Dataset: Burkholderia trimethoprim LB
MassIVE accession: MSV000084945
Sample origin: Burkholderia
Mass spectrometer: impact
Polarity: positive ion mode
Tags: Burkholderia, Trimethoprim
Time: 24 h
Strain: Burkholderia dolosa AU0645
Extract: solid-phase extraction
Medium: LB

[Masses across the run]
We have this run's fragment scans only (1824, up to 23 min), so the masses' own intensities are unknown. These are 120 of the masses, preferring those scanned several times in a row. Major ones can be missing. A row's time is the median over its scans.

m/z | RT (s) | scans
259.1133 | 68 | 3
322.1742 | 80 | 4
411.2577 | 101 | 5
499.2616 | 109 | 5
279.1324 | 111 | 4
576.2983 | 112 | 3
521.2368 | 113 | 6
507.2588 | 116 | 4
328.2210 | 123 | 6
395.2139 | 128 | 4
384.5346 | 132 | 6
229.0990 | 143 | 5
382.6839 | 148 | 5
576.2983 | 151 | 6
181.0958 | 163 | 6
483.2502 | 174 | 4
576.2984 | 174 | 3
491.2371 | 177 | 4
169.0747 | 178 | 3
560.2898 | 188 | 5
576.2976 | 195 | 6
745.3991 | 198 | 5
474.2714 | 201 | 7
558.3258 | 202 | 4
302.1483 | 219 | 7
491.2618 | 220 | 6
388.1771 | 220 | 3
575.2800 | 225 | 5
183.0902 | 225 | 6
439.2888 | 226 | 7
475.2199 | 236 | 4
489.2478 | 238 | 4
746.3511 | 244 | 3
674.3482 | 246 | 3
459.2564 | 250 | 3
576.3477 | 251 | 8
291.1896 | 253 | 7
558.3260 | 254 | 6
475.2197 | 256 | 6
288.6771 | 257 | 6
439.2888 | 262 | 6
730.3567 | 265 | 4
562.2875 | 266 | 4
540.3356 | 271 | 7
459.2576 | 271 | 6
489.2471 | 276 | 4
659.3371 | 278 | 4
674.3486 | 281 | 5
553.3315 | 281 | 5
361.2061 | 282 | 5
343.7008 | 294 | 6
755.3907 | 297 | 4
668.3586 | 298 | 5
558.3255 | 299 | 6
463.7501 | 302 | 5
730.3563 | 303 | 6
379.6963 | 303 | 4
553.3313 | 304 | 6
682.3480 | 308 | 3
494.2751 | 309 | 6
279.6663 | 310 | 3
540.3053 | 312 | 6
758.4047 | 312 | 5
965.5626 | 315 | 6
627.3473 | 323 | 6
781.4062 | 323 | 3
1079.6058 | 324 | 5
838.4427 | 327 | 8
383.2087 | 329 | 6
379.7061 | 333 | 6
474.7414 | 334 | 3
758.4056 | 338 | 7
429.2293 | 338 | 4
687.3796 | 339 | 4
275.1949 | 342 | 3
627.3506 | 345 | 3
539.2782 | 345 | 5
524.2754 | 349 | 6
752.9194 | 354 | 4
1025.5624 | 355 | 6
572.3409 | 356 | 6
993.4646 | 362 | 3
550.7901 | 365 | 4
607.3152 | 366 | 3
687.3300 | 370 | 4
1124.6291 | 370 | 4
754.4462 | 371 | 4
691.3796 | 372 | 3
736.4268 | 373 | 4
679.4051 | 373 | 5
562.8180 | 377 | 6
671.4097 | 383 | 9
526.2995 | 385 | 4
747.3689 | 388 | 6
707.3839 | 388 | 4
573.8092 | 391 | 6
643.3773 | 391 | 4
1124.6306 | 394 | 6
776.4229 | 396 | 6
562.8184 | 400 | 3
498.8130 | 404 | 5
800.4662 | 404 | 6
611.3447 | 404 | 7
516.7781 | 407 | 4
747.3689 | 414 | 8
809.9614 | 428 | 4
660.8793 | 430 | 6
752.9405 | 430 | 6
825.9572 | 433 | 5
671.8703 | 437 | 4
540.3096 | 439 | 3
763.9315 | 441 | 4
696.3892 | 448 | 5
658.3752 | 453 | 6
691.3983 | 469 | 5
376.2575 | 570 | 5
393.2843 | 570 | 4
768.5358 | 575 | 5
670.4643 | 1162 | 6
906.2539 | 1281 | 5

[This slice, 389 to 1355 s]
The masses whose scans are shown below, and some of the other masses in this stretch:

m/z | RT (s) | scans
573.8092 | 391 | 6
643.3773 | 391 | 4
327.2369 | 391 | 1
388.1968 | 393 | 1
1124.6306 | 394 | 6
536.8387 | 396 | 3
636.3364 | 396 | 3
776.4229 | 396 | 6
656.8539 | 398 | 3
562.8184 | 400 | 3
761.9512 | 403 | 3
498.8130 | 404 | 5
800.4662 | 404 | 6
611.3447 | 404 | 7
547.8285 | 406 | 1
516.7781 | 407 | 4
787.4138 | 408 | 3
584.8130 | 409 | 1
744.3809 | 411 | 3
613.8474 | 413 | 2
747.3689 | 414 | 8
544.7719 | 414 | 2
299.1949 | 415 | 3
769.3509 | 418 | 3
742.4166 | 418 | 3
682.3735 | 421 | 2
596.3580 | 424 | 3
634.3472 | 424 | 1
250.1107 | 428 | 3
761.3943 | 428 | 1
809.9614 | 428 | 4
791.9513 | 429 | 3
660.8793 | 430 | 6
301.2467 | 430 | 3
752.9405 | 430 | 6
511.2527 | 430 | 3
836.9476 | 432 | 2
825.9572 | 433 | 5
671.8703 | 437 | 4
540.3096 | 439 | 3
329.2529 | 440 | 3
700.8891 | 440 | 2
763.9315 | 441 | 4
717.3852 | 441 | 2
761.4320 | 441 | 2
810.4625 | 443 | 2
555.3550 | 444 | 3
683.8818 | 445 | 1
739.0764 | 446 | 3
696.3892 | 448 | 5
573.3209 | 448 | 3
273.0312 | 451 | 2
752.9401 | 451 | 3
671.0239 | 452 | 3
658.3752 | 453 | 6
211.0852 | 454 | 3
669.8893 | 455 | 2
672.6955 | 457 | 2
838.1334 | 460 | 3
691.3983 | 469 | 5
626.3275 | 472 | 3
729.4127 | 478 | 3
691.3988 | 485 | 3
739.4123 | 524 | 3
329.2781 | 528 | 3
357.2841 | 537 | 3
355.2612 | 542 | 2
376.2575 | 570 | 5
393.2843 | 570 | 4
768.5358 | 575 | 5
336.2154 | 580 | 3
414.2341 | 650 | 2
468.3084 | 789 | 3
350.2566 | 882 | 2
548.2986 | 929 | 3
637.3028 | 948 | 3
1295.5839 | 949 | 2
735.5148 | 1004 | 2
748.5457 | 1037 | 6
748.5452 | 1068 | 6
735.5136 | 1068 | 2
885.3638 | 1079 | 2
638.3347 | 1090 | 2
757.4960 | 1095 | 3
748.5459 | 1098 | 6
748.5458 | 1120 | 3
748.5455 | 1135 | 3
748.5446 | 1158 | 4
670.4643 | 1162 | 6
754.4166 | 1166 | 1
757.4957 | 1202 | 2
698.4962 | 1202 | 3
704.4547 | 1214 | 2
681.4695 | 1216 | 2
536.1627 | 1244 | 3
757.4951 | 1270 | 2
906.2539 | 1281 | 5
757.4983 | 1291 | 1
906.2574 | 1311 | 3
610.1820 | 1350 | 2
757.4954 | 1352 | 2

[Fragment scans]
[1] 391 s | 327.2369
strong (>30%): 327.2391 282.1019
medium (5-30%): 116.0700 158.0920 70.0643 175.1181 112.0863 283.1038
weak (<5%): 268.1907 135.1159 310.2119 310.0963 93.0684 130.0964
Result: Likely formula C16H30N4O3 ([M+H]+, ion C16H31N4O3+). Class: Carboxylic acids and derivatives.
Peaks:
327.2391: C16H31N4O3+ (precursor)
310.2119: C16H28N3O3+ (loss of NH3)
268.1907: C15H26NO3+ (loss of CH5N3)
175.1181: C6H15N4O2+
158.0920: C6H12N3O2+
135.1159: C10H15+
130.0964: C5H12N3O+
116.0700: C5H10NO2+
112.0863: C5H10N3+
70.0643: C4H8N+

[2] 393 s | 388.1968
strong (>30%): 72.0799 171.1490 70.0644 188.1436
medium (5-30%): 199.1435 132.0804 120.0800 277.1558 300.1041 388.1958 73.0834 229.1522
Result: Small ions: 171.1490 C9H19N2O+, 132.0804 C9H10N+, 72.0799 C4H10N+, 70.0644 C4H8N+. Often a marker: 70.0644 (proline immonium); isomers are possible.

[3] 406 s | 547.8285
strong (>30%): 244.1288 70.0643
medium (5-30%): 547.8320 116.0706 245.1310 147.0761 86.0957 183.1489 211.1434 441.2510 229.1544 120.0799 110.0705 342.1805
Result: Small ions: 116.0706 C5H10NO2+, 110.0705 C5H8N3+, 86.0957 C5H12N+, 70.0643 C4H8N+. Often a marker: 86.0957 (leucine or isoleucine immonium), 70.0643 (proline immonium); isomers are possible.

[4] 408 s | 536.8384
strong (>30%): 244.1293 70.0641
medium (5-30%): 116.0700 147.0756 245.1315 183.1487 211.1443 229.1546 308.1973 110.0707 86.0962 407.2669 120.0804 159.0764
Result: Small ions: 147.0756 C5H11N2O3+, 116.0700 C5H10NO2+, 110.0707 C5H8N3+, 86.0962 C5H12N+, 70.0641 C4H8N+. Often a marker: 70.0641 (proline immonium); isomers are possible.

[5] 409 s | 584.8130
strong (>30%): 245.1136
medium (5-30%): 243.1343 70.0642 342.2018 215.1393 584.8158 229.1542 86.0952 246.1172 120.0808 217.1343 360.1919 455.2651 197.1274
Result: Small ions: 86.0952 C5H12N+, 70.0642 C4H8N+. Often a marker: 70.0642 (proline immonium); isomers are possible.

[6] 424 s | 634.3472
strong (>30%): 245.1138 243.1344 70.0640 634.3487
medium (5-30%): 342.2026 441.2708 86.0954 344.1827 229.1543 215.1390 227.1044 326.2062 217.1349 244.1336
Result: Small ions: 86.0954 C5H12N+, 70.0640 C4H8N+. Often a marker: 86.0954 (leucine or isoleucine immonium), 70.0640 (proline immonium); isomers are possible.

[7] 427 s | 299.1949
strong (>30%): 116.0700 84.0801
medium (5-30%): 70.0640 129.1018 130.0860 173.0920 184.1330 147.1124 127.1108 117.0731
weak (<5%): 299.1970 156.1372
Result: [M+H]+ of C15H26N2O4; probably 1-[2-(octanoylamino)acetyl]pyrrolidine-2-carboxylic acid, CCCCCCCC(=O)NCC(=O)N1CCCC1C(=O)O or a near isomer.
Peaks:
299.1970: C15H27N2O4+ (precursor)
184.1330: C10H18NO2+
173.0920: C7H13N2O3+
147.1124: C6H15N2O2+
130.0860: C6H12NO2+
129.1018: C6H13N2O+
127.1108: C8H15O+
116.0700: C5H10NO2+
84.0801: C5H10N+
70.0640: C4H8N+

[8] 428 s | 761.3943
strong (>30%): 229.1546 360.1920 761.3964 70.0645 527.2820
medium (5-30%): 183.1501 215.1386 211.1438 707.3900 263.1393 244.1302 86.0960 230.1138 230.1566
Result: Small ions: 86.0960 C5H12N+, 70.0645 C4H8N+. Often a marker: 86.0960 (leucine or isoleucine immonium), 70.0645 (proline immonium); isomers are possible.

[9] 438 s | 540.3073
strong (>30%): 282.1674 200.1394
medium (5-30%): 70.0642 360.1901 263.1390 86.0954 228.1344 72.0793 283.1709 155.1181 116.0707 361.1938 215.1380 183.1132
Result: Small ions: 155.1181 C8H15N2O+, 116.0707 C5H10NO2+, 86.0954 C5H12N+, 70.0642 C4H8N+. Often a marker: 86.0954 (leucine or isoleucine immonium), 70.0642 (proline immonium); isomers are possible.

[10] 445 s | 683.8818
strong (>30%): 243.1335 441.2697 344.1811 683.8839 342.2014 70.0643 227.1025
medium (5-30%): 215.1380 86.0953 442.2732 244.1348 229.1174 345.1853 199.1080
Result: Small ions: 86.0953 C5H12N+, 70.0643 C4H8N+. Often a marker: 86.0953 (leucine or isoleucine immonium), 70.0643 (proline immonium); isomers are possible.

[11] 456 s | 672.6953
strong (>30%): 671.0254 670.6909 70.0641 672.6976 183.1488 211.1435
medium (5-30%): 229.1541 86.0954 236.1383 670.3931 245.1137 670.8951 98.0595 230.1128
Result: Small ions: 86.0954 C5H12N+, 70.0641 C4H8N+. Often a marker: 86.0954 (leucine or isoleucine immonium), 70.0641 (proline immonium); isomers are possible.

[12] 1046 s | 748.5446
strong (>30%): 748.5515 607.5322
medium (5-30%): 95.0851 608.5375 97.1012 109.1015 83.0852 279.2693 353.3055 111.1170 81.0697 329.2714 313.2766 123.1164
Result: Small ions: 123.1164 C9H15+, 111.1170 C8H15+, 109.1015 C8H13+, 97.1012 C7H13+, 95.0851 C7H11+, 83.0852 C6H11+, 81.0697 C6H9+.

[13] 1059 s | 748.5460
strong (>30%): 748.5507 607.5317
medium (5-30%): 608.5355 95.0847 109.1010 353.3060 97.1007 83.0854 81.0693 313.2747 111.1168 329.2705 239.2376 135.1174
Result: Candidate ion formulas, none certain: C47H74NO6+ 0.26. Small ions: 111.1168 C8H15+, 109.1010 C8H13+, 97.1007 C7H13+, 95.0847 C7H11+, 83.0854 C6H11+, 81.0693 C6H9+.

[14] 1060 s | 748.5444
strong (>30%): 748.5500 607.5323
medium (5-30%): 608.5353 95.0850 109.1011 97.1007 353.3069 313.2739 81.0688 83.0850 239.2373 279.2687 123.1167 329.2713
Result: The ion is C40H79NO9P+. Class: Glycerophospholipids.
Peaks:
748.5500: C40H79NO9P+ (precursor)
353.3069: C25H39N+•
329.2713: C22H35NO+•
313.2739: C19H37O3+
123.1167: C9H15+
109.1011: C8H13+
97.1007: C7H13+
95.0850: C7H11+
83.0850: C6H11+
81.0688: C6H9+

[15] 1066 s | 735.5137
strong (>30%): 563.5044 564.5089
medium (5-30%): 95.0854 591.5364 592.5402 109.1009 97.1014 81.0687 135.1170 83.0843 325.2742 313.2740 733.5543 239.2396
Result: The ion is C39H76O10P+.

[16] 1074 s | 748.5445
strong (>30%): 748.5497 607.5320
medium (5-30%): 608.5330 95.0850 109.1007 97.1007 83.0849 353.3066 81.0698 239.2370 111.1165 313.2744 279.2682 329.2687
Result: The ion is C40H79NO9P+. Class: Glycerophospholipids.
Peaks:
748.5497: C40H79NO9P+ (precursor)
353.3066: C25H39N+•
329.2687: C19H37O4+
313.2744: C22H35N+•
279.2682: C19H35O+
239.2370: C16H31O+
111.1165: C8H15+
109.1007: C8H13+
97.1007: C7H13+
95.0850: C7H11+
83.0849: C6H11+
81.0698: C6H9+

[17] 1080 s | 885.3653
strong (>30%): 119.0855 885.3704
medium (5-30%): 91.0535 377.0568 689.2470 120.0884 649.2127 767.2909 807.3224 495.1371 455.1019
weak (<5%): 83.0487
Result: Small ions: 119.0855 C9H11+, 91.0535 C7H7+. Often a marker: 91.0535 (benzyl or tropylium); isomers are possible.

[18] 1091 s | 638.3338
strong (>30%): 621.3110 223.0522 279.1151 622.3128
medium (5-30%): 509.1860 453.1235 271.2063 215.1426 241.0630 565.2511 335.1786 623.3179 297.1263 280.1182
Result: Best ion formula, uncertain: C33H54NO7P2+.
Possible structures for C33H50O7P2 [M+NH4]+ (probability):
0.45 CC(C)(C)c1ccc(OP2OCC3(CO2)COP(=O)(Oc2ccc(C(C)(C)C)cc2C(C)(C)C)OC3)c(C(C)(C)C)c1
0.55 something else
Peaks:
621.3110: C33H51O7P2+ (loss of NH3)
335.1786: C26H23+
297.1263: C22H17O+
279.1151: C22H15+
215.1426: C15H19O+

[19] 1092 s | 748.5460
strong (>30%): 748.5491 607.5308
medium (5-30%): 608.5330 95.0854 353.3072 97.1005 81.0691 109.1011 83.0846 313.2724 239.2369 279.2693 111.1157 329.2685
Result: The ion is C40H79NO9P+. Class: Glycerophospholipids.
Peaks:
748.5491: C40H79NO9P+ (precursor)
353.3072: C25H39N+•
329.2685: C19H37O4+
313.2724: C19H37O3+
239.2369: C16H31O+
111.1157: C8H15+
109.1011: C8H13+
97.1005: C7H13+
95.0854: C7H11+
83.0846: C6H11+
81.0691: C6H9+

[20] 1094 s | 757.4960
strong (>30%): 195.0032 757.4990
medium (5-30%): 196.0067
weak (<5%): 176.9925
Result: Best ion formula, uncertain: C39H75NaO10P+. A better scan would help confirm this.

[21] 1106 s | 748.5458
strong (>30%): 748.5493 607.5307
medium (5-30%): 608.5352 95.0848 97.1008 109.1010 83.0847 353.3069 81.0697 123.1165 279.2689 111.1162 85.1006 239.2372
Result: The ion is C40H79NO9P+. Class: Glycerophospholipids.
Peaks:
748.5493: C40H79NO9P+ (precursor)
353.3069: C25H39N+•
239.2372: C16H31O+
123.1165: C9H15+
111.1162: C8H15+
109.1010: C8H13+
97.1008: C7H13+
95.0848: C7H11+
85.1006: C6H13+
83.0847: C6H11+
81.0697: C6H9+

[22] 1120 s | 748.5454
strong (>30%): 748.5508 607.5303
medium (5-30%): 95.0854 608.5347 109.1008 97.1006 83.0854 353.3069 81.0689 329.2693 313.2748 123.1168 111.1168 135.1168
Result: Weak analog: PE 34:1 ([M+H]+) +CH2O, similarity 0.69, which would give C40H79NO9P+. Candidate ion formulas, none certain: C40H79NO9P+ 0.54; C47H74NO6+ 0.17. The first would be C40H78NO9P as [M+H]+. Under C40H79NO9P+: assigned product ions: 135.1168 C10H15+, 123.1168 C9H15+, 111.1168 C8H15+, 109.1008 C8H13+, 97.1006 C7H13+, 95.0854 C7H11+, 83.0854 C6H11+, 81.0689 C6H9+. Losses from the precursor: C2H8NO4P to 607.5303.

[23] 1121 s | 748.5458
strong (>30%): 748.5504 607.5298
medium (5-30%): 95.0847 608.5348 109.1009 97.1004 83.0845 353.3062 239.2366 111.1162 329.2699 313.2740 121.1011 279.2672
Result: Candidate ion formulas, none certain: C40H79NO9P+ 0.61; C47H74NO6+ 0.28. The first would be C40H78NO9P as [M+H]+. Under C40H79NO9P+: peaks explained: 607.5298 C38H71O5+, 313.2740 C19H37O3+, 279.2672 C19H35O+, 239.2366 C16H31O+, 121.1011 C9H13+, 111.1162 C8H15+, 109.1009 C8H13+, 97.1004 C7H13+, 95.0847 C7H11+, 83.0845 C6H11+. Losses from the precursor: C2H8NO4P to 607.5298.

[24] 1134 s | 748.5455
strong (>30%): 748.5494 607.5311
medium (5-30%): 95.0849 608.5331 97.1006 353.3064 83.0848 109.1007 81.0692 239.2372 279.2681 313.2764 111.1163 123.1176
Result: The ion is C40H79NO9P+. Class: Glycerophospholipids.
Peaks:
748.5494: C40H79NO9P+ (precursor)
353.3064: C25H39N+•
313.2764: C22H35N+•
279.2681: C19H35O+
239.2372: C16H31O+
111.1163: C8H15+
109.1007: C8H13+
97.1006: C7H13+
95.0849: C7H11+
83.0848: C6H11+
81.0692: C6H9+

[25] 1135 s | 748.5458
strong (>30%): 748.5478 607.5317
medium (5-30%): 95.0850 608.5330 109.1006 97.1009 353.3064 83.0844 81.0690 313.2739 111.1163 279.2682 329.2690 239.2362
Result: The ion is C40H79NO9P+. Class: Glycerophospholipids.
Peaks:
748.5478: C40H79NO9P+ (precursor)
353.3064: C25H39N+•
329.2690: C22H35NO+•
313.2739: C19H37O3+
279.2682: C19H35O+
239.2362: C16H31O+
111.1163: C8H15+
109.1006: C8H13+
97.1009: C7H13+
95.0850: C7H11+
83.0844: C6H11+
81.0690: C6H9+

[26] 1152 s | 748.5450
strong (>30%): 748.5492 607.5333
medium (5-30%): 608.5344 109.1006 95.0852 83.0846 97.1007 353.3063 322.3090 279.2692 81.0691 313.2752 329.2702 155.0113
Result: The ion is C40H79NO9P+. Class: Glycerophospholipids.
Peaks:
748.5492: C40H79NO9P+ (precursor)
353.3063: C25H39N+•
329.2702: C22H35NO+•
322.3090: C21H40NO+
313.2752: C22H35N+•
109.1006: C8H13+
97.1007: C7H13+
95.0852: C7H11+
83.0846: C6H11+
81.0691: C6H9+

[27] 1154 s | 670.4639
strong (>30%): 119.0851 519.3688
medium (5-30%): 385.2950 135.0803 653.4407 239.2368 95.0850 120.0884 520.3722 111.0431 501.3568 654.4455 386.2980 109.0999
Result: Best ion formula, uncertain: C40H64NO7+.
Peaks:
653.4407: C40H61O7+ (loss of NH3)
519.3688: C34H49NO3+•
501.3568: C31H49O5+
239.2368: C16H31O+
135.0803: C9H11O+
119.0851: C9H11+
111.0431: C6H7O2+
109.0999: C8H13+
95.0850: C7H11+

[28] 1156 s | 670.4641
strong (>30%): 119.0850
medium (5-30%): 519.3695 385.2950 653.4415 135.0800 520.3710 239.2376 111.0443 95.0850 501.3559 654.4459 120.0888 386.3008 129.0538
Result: Best ion formula, uncertain: C40H64NO7+.
Peaks:
653.4415: C40H61O7+ (loss of NH3)
519.3695: C34H49NO3+•
501.3559: C31H49O5+
135.0800: C9H11O+
129.0538: C6H9O3+
119.0850: C9H11+
111.0443: C6H7O2+
95.0850: C7H11+

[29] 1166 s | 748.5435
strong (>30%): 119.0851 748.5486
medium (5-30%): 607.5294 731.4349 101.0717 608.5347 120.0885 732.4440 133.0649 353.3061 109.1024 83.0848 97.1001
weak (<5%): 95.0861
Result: Best ion formula, uncertain: C40H79NO9P+. Class: Glycerophospholipids. A better scan would help confirm this.
Peaks:
748.5486: C40H79NO9P+ (precursor)
607.5294: C38H71O5+
133.0649: C9H9O+
119.0851: C9H11+
97.1001: C7H13+
95.0861: C7H11+
83.0848: C6H11+

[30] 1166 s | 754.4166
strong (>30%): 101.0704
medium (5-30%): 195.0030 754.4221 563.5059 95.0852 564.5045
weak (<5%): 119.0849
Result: Small ions: 101.0704 C4H9N2O+, 95.0852 C7H11+.

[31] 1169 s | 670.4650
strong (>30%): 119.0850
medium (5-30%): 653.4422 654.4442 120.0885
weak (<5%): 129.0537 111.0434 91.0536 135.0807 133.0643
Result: Best ion formula, uncertain: C40H64NO7+.
Peaks:
119.0850: C9H11+

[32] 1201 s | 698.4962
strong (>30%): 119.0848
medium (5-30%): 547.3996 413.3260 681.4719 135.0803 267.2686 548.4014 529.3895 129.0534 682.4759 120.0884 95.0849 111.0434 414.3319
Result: Best ion formula, uncertain: C42H68NO7+.
Peaks:
682.4759: C42H66O7+•
681.4719: C42H65O7+ (loss of NH3)
413.3260: C24H45O5+
135.0803: C9H11O+
129.0534: C6H9O3+
119.0848: C9H11+
111.0434: C6H7O2+
95.0849: C7H11+

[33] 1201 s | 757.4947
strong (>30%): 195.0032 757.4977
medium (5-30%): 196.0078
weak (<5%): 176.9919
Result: Best ion formula, uncertain: C39H75NaO10P+. A better scan would help confirm this.

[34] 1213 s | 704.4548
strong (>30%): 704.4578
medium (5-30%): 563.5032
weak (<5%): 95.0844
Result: Best ion formula, uncertain: C42H64NaO7+. The selected precursor is its M+1 isotope peak.

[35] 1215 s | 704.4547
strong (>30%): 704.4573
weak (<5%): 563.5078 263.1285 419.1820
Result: Best ion formula, uncertain: C42H64NaO7+. The selected precursor is its M+1 isotope peak.

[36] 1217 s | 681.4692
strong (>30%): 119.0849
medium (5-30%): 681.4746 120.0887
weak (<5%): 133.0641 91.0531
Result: Best ion formula, uncertain: C42H65O7+. Another ion of the same compound would help confirm this.
Peaks:
681.4746: C42H65O7+ (precursor)
119.0849: C9H11+

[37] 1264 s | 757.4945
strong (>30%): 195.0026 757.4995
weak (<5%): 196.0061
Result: Likely formula C39H75O10P ([M+Na]+, ion C39H75NaO10P+). Class: Glycerophospholipids.
Peaks:
757.4995: C39H75NaO10P+ (precursor)
195.0026: C3H9NaO6P+

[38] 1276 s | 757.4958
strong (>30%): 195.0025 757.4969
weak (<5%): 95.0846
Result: Likely formula C39H75O10P ([M+Na]+, ion C39H75NaO10P+). Class: Glycerophospholipids.
Peaks:
757.4969: C39H75NaO10P+ (precursor)
195.0025: C3H9NaO6P+
95.0846: C7H11+

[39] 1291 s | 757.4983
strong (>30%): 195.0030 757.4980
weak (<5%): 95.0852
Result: Likely formula C39H75O10P ([M+Na]+, ion C39H75NaO10P+). Class: Glycerophospholipids.
Peaks:
757.4980: C39H75NaO10P+ (precursor)
195.0030: C3H9NaO6P+
95.0852: C7H11+

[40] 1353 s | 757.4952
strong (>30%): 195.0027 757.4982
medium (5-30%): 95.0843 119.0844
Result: Best ion formula, uncertain: C39H75NaO10P+.
Peaks:
757.4982: C39H75NaO10P+ (precursor)
195.0027: C3H9NaO6P+
119.0844: C9H11+
95.0843: C7H11+

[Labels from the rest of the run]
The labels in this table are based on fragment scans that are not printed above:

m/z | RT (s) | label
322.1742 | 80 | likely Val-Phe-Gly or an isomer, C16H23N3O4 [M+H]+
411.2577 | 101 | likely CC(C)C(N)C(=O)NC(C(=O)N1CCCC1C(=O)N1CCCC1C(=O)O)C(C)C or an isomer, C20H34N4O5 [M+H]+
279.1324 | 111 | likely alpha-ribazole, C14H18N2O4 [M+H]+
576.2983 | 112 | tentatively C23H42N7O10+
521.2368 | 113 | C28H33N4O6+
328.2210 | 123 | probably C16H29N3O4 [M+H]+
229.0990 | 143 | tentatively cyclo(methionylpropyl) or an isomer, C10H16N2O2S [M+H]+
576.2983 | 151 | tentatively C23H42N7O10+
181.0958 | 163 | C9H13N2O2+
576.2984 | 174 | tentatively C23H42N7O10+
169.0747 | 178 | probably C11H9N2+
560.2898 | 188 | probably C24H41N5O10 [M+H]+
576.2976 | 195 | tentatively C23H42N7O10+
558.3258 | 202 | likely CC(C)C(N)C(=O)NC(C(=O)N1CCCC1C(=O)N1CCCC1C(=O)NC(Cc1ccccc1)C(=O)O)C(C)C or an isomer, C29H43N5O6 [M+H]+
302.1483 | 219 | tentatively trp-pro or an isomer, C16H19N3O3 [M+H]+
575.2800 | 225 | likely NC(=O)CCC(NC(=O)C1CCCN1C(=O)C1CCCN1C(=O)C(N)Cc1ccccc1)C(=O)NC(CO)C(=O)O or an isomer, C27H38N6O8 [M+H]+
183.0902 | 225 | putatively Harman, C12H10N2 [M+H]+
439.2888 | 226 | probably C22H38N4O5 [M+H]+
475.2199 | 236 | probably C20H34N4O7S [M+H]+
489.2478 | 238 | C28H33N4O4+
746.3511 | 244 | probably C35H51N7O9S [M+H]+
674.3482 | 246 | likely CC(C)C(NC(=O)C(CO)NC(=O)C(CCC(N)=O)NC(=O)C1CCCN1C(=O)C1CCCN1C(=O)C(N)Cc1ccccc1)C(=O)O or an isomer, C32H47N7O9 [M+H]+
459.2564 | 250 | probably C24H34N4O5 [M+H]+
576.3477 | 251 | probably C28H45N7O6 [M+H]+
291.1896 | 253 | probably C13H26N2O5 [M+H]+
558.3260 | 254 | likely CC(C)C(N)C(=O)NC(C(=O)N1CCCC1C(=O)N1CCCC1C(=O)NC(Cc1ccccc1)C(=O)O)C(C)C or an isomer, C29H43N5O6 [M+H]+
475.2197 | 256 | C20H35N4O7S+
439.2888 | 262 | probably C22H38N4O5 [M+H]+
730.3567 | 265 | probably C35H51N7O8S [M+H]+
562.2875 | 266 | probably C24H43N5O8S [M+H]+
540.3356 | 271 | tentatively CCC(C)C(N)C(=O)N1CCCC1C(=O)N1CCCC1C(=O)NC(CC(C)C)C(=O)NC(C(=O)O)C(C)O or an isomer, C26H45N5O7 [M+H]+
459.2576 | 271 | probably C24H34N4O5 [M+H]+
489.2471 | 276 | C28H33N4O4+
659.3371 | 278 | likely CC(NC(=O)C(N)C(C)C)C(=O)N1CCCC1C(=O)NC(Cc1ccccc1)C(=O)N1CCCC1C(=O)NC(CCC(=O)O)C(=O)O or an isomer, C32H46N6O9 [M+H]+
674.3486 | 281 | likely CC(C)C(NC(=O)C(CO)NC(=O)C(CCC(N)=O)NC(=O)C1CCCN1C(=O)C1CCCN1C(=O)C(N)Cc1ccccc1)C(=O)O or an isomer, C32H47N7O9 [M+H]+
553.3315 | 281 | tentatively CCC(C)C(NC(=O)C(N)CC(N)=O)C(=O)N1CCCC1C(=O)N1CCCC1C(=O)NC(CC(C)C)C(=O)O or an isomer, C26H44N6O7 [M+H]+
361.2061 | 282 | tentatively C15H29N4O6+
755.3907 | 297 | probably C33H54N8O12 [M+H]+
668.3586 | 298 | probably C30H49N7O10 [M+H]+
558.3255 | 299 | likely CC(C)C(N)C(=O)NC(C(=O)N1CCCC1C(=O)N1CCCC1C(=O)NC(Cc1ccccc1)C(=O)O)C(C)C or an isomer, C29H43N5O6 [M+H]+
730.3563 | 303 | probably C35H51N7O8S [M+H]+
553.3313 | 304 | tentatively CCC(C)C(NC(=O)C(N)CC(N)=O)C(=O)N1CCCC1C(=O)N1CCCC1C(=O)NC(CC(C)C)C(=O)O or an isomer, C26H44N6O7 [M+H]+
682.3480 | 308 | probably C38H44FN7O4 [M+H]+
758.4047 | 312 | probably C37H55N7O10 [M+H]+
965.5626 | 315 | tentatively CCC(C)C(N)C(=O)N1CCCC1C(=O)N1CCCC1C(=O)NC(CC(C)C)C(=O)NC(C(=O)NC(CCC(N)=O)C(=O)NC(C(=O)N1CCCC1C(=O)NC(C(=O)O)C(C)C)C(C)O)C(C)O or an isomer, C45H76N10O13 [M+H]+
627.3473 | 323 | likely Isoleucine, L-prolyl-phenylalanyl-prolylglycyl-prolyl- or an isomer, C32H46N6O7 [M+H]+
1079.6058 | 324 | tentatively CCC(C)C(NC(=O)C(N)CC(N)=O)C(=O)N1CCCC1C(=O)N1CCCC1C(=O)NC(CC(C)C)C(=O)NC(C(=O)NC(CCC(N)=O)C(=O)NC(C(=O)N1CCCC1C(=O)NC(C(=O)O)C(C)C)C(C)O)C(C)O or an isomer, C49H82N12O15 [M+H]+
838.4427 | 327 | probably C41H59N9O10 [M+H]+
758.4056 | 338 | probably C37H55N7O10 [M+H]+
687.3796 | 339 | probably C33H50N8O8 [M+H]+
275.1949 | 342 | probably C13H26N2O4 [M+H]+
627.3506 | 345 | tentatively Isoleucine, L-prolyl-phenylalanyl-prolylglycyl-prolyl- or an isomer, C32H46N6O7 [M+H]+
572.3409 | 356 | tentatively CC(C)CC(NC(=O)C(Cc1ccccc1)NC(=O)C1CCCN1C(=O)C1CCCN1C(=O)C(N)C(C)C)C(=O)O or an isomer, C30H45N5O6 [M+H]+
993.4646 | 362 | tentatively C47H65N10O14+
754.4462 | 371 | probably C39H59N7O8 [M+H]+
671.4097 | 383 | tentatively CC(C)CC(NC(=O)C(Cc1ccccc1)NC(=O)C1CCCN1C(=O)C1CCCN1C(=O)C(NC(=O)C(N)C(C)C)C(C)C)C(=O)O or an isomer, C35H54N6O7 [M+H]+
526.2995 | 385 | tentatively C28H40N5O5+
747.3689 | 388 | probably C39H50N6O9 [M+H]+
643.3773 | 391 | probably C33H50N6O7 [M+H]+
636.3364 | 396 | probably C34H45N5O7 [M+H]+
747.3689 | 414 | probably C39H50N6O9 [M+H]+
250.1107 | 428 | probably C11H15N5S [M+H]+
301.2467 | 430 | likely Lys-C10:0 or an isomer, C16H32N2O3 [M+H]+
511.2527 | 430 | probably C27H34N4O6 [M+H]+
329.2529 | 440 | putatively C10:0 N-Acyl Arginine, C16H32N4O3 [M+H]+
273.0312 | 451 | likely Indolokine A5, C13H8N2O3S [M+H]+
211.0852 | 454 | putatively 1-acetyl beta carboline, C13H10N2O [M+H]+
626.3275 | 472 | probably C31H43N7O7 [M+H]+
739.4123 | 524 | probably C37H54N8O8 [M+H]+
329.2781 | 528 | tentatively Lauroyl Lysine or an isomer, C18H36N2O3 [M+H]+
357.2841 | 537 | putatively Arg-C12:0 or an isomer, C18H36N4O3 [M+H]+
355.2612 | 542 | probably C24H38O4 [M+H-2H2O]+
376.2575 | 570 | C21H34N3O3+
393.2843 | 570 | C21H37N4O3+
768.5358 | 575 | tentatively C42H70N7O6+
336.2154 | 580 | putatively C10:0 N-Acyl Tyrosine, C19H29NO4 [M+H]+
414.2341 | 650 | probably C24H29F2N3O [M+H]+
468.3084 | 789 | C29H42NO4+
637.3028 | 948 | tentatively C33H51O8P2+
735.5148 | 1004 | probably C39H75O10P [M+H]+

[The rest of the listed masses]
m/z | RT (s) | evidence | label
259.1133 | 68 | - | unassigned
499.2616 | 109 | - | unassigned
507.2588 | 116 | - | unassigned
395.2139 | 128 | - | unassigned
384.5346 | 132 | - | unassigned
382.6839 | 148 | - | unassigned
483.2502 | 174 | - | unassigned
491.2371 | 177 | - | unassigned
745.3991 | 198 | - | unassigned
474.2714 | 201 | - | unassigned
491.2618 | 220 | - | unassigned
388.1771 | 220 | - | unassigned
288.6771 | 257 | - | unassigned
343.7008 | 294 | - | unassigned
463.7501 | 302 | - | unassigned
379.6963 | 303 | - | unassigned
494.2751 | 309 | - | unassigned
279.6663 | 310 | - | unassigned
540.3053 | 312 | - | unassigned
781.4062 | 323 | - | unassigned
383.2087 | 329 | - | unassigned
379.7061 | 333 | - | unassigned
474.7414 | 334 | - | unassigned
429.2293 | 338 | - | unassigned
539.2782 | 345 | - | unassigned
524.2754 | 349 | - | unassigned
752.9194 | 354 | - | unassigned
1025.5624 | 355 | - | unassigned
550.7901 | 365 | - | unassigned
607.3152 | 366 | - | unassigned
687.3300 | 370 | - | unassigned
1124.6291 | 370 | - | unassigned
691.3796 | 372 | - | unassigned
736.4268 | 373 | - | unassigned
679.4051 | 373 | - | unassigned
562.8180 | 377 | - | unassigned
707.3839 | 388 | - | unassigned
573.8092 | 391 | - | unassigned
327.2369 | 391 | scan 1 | probably C16H30N4O3 [M+H]+
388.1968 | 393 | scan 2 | unassigned
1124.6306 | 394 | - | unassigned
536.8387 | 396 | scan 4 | unassigned
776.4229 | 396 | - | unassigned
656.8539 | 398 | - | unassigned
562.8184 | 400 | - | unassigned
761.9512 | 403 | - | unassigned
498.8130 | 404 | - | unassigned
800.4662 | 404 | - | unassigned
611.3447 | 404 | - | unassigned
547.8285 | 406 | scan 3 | unassigned
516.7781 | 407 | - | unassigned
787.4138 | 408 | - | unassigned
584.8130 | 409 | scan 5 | unassigned
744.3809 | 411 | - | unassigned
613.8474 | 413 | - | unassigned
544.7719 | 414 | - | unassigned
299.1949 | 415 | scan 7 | likely 1-[2-(octanoylamino)acetyl]pyrrolidine-2-carboxylic acid or an isomer, C15H26N2O4 [M+H]+
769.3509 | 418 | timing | probably [M+Na]+ of the molecule that gives 747.3689 (C39H50N6O9)
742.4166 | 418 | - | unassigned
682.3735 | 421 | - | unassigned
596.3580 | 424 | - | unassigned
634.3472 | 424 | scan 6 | unassigned
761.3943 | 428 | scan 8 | unassigned
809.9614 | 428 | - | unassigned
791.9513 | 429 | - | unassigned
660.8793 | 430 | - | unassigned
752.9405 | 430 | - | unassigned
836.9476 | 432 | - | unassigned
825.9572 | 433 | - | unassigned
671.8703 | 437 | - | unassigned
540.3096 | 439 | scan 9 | unassigned
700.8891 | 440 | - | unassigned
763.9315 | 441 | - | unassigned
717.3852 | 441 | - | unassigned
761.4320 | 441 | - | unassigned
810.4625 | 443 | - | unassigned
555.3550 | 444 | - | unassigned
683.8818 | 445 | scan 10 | unassigned
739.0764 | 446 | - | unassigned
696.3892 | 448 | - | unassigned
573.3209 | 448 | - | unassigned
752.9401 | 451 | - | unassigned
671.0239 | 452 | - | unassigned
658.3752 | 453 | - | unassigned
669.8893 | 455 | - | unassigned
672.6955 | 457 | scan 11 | unassigned
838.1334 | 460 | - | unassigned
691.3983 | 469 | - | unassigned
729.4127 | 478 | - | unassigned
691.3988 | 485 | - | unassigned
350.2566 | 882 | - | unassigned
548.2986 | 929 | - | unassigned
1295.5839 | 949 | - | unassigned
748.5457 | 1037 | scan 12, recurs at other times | unassigned (perhaps background, or a peak's tail)
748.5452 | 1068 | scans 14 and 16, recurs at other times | C40H79NO9P+ (perhaps background, or a peak's tail)
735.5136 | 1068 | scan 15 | probably C39H76O10P+
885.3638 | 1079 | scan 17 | unassigned
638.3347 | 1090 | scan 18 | tentatively C33H54NO7P2+
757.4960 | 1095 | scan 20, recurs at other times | tentatively C39H75NaO10P+ (perhaps background, or a peak's tail)
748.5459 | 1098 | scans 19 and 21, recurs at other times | C40H79NO9P+ (perhaps background, or a peak's tail)
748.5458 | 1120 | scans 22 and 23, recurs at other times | unassigned (perhaps background, or a peak's tail)
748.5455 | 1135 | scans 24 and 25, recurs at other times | C40H79NO9P+ (perhaps background, or a peak's tail)
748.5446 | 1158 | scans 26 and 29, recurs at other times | C40H79NO9P+ (perhaps background, or a peak's tail)
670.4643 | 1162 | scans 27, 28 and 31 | tentatively C40H64NO7+
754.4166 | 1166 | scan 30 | unassigned
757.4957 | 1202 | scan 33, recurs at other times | tentatively C39H75NaO10P+ (perhaps background, or a peak's tail)
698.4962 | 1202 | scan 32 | tentatively C42H68NO7+
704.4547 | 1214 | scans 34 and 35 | perhaps an isotope peak of C42H64NaO7+
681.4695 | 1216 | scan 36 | tentatively C42H65O7+
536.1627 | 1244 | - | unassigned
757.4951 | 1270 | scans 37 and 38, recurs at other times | probably C39H75O10P [M+Na]+ (perhaps background, or a peak's tail)
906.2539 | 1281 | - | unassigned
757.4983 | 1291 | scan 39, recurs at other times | probably C39H75O10P [M+Na]+ (perhaps background, or a peak's tail)
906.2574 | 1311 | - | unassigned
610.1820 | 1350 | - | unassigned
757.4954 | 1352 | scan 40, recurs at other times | tentatively C39H75NaO10P+ (perhaps background, or a peak's tail)

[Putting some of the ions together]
- At 414 s, 2 masses probably come from one molecule, C39H50N6O9: 747.3689 [M+H]+ and 769.3509 [M+Na]+.